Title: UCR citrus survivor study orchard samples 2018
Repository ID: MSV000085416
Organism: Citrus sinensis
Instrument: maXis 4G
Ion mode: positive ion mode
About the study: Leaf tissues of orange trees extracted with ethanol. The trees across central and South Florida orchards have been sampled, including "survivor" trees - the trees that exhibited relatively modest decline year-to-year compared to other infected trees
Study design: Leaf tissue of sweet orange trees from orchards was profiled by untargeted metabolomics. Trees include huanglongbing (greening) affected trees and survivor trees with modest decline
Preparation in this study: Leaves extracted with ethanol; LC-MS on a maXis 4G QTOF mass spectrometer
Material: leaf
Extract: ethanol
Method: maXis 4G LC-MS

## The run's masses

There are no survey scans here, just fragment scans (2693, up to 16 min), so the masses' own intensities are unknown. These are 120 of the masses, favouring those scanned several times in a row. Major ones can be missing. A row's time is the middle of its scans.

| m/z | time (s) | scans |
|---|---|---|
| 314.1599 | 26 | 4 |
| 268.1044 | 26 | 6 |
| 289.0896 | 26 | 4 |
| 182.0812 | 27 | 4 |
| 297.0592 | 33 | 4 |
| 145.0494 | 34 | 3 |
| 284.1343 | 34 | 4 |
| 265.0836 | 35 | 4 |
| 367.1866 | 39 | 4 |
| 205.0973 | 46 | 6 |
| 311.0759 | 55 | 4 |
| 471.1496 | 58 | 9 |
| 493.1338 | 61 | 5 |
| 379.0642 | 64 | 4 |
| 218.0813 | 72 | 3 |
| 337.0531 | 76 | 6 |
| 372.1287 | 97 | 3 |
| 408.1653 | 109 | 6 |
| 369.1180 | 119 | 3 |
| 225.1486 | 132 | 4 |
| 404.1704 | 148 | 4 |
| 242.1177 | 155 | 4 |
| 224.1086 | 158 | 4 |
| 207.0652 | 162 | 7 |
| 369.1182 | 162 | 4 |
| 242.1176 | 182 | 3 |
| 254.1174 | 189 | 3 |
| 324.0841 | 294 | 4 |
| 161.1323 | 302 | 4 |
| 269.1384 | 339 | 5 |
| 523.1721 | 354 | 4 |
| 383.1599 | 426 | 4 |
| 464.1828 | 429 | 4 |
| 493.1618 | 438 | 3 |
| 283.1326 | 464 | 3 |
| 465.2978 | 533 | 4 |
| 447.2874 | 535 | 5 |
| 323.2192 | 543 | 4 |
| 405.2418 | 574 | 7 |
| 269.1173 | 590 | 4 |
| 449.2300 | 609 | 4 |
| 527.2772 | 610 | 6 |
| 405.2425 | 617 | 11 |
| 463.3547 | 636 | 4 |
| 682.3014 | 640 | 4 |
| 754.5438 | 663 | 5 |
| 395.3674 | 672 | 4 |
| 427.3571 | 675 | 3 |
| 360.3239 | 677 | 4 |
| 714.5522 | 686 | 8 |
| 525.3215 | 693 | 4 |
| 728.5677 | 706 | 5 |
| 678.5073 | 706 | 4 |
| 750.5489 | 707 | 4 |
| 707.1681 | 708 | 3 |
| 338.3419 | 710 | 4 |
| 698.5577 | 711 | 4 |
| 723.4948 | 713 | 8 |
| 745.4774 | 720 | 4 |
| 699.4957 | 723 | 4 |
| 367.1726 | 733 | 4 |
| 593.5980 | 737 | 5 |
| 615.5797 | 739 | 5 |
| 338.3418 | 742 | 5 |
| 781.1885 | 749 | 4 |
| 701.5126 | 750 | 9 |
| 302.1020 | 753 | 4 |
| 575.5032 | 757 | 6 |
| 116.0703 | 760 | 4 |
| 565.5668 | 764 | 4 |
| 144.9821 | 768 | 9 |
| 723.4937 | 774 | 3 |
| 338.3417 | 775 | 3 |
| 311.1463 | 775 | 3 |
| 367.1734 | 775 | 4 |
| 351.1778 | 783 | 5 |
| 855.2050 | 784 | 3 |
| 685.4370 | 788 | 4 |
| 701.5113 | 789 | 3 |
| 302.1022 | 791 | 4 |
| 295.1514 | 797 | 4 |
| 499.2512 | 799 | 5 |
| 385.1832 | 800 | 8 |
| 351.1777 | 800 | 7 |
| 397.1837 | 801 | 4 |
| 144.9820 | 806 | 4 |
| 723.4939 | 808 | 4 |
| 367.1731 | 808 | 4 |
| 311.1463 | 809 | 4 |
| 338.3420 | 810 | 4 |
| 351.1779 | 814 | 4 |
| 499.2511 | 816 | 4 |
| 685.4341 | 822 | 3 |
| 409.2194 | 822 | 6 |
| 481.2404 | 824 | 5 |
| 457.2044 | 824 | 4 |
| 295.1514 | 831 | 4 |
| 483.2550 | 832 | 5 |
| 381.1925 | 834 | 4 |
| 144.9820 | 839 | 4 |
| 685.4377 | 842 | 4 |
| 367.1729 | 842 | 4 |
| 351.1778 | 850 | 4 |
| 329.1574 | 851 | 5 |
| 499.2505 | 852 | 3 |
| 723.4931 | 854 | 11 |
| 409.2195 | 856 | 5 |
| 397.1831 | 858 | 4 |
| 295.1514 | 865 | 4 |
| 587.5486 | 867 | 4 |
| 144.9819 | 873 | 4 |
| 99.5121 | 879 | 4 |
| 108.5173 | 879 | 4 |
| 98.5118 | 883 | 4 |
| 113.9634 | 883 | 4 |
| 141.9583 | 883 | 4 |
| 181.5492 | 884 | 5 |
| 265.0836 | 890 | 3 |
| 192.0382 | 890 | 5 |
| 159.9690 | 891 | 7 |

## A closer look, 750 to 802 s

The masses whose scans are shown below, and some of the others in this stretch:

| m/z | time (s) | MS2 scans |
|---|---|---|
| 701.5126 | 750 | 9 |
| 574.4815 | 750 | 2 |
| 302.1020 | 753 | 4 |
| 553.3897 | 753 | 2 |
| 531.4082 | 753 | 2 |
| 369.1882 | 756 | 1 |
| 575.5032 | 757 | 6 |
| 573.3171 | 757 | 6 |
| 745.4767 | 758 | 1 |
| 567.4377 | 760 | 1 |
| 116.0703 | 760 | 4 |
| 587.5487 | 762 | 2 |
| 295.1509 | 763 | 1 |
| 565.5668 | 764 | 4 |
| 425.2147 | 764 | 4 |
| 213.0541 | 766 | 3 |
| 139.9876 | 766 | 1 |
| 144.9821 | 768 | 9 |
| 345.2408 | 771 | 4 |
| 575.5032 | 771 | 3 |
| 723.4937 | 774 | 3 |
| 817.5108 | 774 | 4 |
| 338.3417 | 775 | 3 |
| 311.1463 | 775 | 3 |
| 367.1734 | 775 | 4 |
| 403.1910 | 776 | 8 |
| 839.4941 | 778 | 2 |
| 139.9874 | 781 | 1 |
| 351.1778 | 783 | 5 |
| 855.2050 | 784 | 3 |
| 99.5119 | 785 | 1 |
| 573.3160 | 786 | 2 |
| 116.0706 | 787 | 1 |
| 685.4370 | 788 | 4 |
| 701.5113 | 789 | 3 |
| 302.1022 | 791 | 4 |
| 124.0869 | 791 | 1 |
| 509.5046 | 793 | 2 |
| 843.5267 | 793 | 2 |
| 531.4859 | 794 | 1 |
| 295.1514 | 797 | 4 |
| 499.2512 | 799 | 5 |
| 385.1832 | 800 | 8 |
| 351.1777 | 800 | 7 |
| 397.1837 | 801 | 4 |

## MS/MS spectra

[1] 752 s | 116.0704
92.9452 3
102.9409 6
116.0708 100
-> Ion formula probably C5H10NO2+.

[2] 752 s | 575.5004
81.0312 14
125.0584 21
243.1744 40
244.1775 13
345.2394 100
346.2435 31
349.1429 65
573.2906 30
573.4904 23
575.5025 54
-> Ion formula probably C37H67O4+. A better scan would help confirm this. Some main peaks are unassigned, so the spectrum may be mixed.

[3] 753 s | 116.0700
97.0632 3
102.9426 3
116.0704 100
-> Ion formula probably C5H10NO2+.

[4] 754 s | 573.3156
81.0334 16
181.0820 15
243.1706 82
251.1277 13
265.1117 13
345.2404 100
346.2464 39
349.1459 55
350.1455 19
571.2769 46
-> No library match. No formula scored well. Low-mass fragments fit 81.0334 C5H5O+.

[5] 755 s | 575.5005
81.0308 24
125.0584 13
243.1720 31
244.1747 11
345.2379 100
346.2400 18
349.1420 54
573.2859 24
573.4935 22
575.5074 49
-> Ion formula probably C37H67O4+. A better scan would help confirm this. Some main peaks are unassigned, so the spectrum may be mixed.

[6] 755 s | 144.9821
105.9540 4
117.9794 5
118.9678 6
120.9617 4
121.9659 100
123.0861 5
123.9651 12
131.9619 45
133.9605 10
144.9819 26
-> Likely inorganic or metal-containing ion. Confidence 0.80.

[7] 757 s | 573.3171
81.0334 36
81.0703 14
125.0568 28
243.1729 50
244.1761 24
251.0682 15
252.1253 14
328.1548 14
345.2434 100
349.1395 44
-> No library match. No formula scored well. Low-mass fragments fit 81.0703 C6H9+, 81.0334 C5H5O+.

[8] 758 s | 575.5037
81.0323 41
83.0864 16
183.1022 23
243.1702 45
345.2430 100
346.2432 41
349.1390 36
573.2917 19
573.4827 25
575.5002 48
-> Ion formula probably C37H67O4+. A better scan would help confirm this. Some main peaks are unassigned, so the spectrum may be mixed.

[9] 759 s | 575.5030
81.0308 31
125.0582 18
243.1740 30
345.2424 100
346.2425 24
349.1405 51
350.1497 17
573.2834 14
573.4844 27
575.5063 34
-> Ion formula probably C37H67O4+. A better scan would help confirm this. Some main peaks are unassigned, so the spectrum may be mixed.

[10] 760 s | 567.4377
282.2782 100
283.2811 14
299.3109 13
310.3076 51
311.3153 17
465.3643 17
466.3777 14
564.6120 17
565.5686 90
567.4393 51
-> Ion formula probably C35H60NaO4+. A better scan would help confirm this. Some main peaks are unassigned, so the spectrum may be mixed.

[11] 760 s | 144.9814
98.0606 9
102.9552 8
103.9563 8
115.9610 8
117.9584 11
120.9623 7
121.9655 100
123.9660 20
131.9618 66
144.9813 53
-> Likely inorganic or metal-containing ion. Confidence 0.80.

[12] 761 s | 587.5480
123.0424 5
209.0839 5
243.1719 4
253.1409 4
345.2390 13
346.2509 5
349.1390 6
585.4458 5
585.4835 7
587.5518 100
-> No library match. No formula scored well.

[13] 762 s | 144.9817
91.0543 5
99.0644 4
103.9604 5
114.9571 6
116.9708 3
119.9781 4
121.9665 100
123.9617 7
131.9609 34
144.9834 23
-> Likely inorganic or metal-containing ion. Confidence 0.80.

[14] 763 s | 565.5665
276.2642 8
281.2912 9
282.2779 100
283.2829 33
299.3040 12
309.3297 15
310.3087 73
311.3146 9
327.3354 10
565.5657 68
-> Ion formula probably C36H73N2O2+. Confidence 0.83.
Possible structures for C36H72N2O2 [M+H]+ (probability):
  N-[2-(hexadecanoylamino)ethyl]octadecanamide, CCCCCCCCCCCCCCCCCC(=O)NCCNC(=O)CCCCCCCCCCCCCCC: 0.19
  N-[4-(hexadecanoylamino)butyl]hexadecanamide, CCCCCCCCCCCCCCCC(=O)NCCCCNC(=O)CCCCCCCCCCCCCCC: 0.08
  something else: 0.73
Annotated peaks:
  m/z 565.5657 precursor
  m/z 327.3354 C20H43N2O+
  m/z 310.3087 C20H40NO+
  m/z 299.3040 C18H39N2O+
  m/z 282.2779 C18H36NO+

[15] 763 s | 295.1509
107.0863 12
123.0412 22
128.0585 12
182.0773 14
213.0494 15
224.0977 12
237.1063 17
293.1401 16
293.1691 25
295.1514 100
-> Ion formula probably C14H24NaO5+. A better scan would help confirm this.

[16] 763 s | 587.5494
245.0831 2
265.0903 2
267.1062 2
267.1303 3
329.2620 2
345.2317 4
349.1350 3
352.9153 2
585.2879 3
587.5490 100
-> Ion formula probably C36H72N2NaO2+. This ion alone may not settle the call.

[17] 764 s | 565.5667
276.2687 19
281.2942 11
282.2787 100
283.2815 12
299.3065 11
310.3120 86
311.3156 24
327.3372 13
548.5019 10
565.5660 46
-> Likely formula C36H72N2O2 ([M+H]+, ion C36H73N2O2+). A better scan would help confirm this. Confidence 0.78.
Possible structures for C36H72N2O2 [M+H]+ (probability):
  N-[2-(hexadecanoylamino)ethyl]octadecanamide, CCCCCCCCCCCCCCCCCC(=O)NCCNC(=O)CCCCCCCCCCCCCCC: 0.27
  N-[4-(hexadecanoylamino)butyl]hexadecanamide, CCCCCCCCCCCCCCCC(=O)NCCCCNC(=O)CCCCCCCCCCCCCCC: 0.14
  something else: 0.59
Annotated peaks:
  m/z 565.5660 precursor
  m/z 327.3372 C20H43N2O+
  m/z 299.3065 C18H39N2O+
  m/z 282.2787 C18H36NO+
  m/z 281.2942 C18H37N2+
  m/z 276.2687 C19H34N+

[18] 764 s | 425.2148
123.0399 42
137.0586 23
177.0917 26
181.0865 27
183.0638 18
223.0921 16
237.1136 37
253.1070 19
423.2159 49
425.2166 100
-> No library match. No formula scored well.

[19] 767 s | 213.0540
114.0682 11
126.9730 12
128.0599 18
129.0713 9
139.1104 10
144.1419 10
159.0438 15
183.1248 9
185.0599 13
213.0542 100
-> Ion formula probably C13H9O3+. A better scan would help confirm this.

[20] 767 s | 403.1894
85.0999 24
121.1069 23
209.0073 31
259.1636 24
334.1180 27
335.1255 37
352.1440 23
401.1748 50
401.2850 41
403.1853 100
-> Ion formula probably C24H28NaO4+. A better scan would help confirm this. Some main peaks are unassigned, so the spectrum may be mixed.

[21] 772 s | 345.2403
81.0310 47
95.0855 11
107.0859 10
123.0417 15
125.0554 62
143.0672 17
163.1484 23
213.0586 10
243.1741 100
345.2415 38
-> Ion formula probably C20H34NaO3+. Confidence 0.61.
Annotated peaks:
  m/z 345.2415 precursor
  m/z 243.1741 C17H23O+
  m/z 163.1484 C12H19+
  m/z 143.0672 C5H12NaO3+
  m/z 123.0417 C5H8NaO2+
  m/z 107.0859 C8H11+
  m/z 95.0855 C7H11+
  m/z 81.0310 C3H6NaO+

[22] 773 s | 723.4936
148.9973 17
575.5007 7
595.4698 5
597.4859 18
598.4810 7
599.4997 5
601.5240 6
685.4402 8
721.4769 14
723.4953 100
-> Likely formula C39H73O8P ([M+Na]+, ion C39H73NaO8P+). Confidence 0.71.
Possible structures for C39H73O8P [M+Na]+ (probability):
  1-palmitoyl-2-linoleoyl-glycero-3-phosphoethanol, CCCCCC=CCC=CCCCCCCCC(=O)OC(COC(=O)CCCCCCCCCCCCCCC)COP(=O)(O)OCC: 0.07
  CCCCCC=CCC=CCCCCCCCCCC(=O)OC(COC(=O)CCCCCCCCCCCCC)COP(=O)(O)OCC: 0.05
  CCCCCC=CCC=CCCCCCCCCCCCC(=O)OC(COC(=O)CCCCCCCCCCC)COP(=O)(O)OCC: 0.05
  CCCCCCC=CCC=CCCCCCCCC(=O)OC(COC(=O)CCCCCCCCCCCCCC)COP(=O)(O)OCC: 0.04
  CCCCCCC=CCC=CCCCCCCCCCC(=O)OC(COC(=O)CCCCCCCCCCCC)COP(=O)(O)OCC: 0.04
  something else: 0.75
Annotated peaks:
  m/z 723.4953 precursor
  m/z 599.4997 C37H68NaO4+
  m/z 148.9973 C2H7NaO4P+

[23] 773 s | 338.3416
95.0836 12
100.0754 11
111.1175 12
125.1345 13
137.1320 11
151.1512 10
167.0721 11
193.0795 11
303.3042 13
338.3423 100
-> Ion formula probably C22H44NO+.

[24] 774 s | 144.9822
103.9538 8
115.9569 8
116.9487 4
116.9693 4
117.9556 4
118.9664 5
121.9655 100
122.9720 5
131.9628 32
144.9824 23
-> Likely inorganic or metal-containing ion. Confidence 0.80.

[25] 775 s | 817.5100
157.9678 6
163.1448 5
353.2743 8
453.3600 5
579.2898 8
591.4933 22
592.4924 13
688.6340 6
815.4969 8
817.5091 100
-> Ion formula probably C46H73O12+. This ion alone may not settle the call.

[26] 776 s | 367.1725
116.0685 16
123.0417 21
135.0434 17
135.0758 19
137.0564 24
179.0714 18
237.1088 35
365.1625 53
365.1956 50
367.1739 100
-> Ion formula probably C17H28NaO7+. The call may need more than this one scan.

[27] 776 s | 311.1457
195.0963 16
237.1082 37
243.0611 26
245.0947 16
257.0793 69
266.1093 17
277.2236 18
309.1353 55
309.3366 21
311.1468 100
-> Ion formula probably C14H24NaO6+. A better scan would help confirm this. Some main peaks are unassigned, so the spectrum may be mixed.

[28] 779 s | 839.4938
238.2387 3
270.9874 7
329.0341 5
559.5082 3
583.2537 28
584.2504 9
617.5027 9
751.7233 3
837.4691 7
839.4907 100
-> Ion formula probably C46H72NaO12+. A better scan would help confirm this.

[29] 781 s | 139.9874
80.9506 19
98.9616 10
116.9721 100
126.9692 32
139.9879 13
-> Likely inorganic or metal-containing ion. Confidence 0.80.

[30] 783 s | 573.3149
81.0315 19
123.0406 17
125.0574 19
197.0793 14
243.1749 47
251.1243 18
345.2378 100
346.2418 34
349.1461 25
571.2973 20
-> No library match. No formula scored well.

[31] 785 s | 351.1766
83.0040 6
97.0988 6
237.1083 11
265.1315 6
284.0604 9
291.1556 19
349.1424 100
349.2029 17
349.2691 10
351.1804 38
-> Ion formula probably C17H28NaO6+. A better scan would help confirm this. Some main peaks are unassigned, so the spectrum may be mixed.

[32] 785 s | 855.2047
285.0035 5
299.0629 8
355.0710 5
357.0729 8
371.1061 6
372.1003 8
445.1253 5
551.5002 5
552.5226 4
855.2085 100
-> Likely siloxane background ion. A better scan would help confirm this. Confidence 0.93.

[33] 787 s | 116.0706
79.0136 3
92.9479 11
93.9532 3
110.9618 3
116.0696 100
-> Ion formula probably C5H10NO2+.

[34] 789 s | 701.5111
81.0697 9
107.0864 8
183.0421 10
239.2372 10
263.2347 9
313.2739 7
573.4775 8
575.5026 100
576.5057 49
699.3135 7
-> Tentatively CCCCCCC=CCC=CCCCCCCCC(=O)OC(COC(=O)CCCCCCCCCCCCCC)COP(=O)(O)OCC or a related isomer (C39H73O8P, [M+H]+). Confidence 0.52.
Annotated peaks:
  m/z 575.5026 C37H67O4+
  m/z 313.2739 C19H37O3+
  m/z 239.2372 C16H31O+
  m/z 183.0421 C5H12O5P+
  m/z 81.0697 C6H9+

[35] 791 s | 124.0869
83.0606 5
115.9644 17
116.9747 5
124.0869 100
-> Composition C6H10N3+; not identified further. A better scan would help confirm this.

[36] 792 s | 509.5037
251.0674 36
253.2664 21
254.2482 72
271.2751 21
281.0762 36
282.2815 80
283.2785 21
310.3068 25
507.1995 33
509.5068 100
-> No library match. No formula scored well.

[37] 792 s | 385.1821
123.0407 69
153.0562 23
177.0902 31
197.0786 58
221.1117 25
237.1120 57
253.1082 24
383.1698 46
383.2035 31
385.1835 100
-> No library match. No formula scored well.

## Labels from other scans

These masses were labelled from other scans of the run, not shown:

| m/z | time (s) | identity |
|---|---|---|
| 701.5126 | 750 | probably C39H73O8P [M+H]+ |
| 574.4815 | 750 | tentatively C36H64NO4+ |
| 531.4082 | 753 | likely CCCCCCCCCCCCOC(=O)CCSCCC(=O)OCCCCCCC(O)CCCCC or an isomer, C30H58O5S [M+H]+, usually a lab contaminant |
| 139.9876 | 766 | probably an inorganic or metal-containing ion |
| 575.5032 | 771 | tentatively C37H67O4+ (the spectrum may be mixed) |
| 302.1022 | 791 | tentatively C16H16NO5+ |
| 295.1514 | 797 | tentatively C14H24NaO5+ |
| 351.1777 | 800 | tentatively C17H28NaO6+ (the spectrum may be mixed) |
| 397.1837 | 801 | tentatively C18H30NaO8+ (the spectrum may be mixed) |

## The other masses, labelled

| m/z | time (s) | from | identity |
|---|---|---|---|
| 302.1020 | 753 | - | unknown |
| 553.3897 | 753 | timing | probably [M+Na]+ of the molecule that gives 531.4082 (likely CCCCCCCCCCCCOC(=O)CCSCCC(=O)OCCCCCCC(O)CCCCC or an isomer), usually a lab contaminant |
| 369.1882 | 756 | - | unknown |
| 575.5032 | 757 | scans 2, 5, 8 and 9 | tentatively C37H67O4+ (the spectrum may be mixed) |
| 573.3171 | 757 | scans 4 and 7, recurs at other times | unknown (perhaps background, or a peak's tail) |
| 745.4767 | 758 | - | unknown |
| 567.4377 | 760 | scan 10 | tentatively C35H60NaO4+ (the spectrum may be mixed) |
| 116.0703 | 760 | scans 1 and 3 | tentatively C5H10NO2+ |
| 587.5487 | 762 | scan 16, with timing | probably [M+Na]+ of the molecule that gives 565.5668 (C36H72N2O2) |
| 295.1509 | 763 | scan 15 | tentatively C14H24NaO5+ |
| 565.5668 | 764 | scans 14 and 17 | probably C36H72N2O2 [M+H]+ |
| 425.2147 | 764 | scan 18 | unknown |
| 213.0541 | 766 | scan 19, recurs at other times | tentatively C13H9O3+ (perhaps background, or a peak's tail) |
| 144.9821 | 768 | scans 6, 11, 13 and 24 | probably an inorganic or metal-containing ion |
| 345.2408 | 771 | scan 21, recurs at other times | tentatively C20H34NaO3+ (perhaps background, or a peak's tail) |
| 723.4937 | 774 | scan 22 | probably C39H73O8P [M+Na]+ |
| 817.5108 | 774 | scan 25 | tentatively C46H73O12+ |
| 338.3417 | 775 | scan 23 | tentatively C22H44NO+ |
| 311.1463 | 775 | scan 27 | tentatively C14H24NaO6+ (the spectrum may be mixed) |
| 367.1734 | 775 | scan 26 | tentatively C17H28NaO7+ |
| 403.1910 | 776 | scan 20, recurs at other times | tentatively C24H28NaO4+ (the spectrum may be mixed) (perhaps background, or a peak's tail) |
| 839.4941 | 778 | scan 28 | tentatively C46H72NaO12+ |
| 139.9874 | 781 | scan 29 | probably an inorganic or metal-containing ion |
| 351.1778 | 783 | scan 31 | tentatively C17H28NaO6+ (the spectrum may be mixed) |
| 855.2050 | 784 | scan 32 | probably a siloxane background ion |
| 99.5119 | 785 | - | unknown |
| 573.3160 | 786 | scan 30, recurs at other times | unknown (perhaps background, or a peak's tail) |
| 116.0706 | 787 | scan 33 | tentatively C5H10NO2+ |
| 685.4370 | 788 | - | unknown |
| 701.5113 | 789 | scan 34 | tentatively CCCCCCC=CCC=CCCCCCCCC(=O)OC(COC(=O)CCCCCCCCCCCCCC)COP(=O)(O)OCC or an isomer, C39H73O8P [M+H]+ |
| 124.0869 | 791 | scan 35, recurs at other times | probably C6H10N3+ (perhaps background, or a peak's tail) |
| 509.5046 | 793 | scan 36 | unknown |
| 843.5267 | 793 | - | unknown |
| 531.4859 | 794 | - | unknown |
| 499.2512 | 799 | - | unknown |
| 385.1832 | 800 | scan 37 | unknown |

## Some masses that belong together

- At 753 s, 2 masses probably come from one molecule, likely CCCCCCCCCCCCOC(=O)CCSCCC(=O)OCCCCCCC(O)CCCCC or an isomer (C30H58O5S), usually a lab contaminant: 531.4082 [M+H]+ and 553.3897 [M+Na]+.
- At 764 s, 2 masses probably come from one molecule, C36H72N2O2: 565.5668 [M+H]+ and 587.5487 [M+Na]+.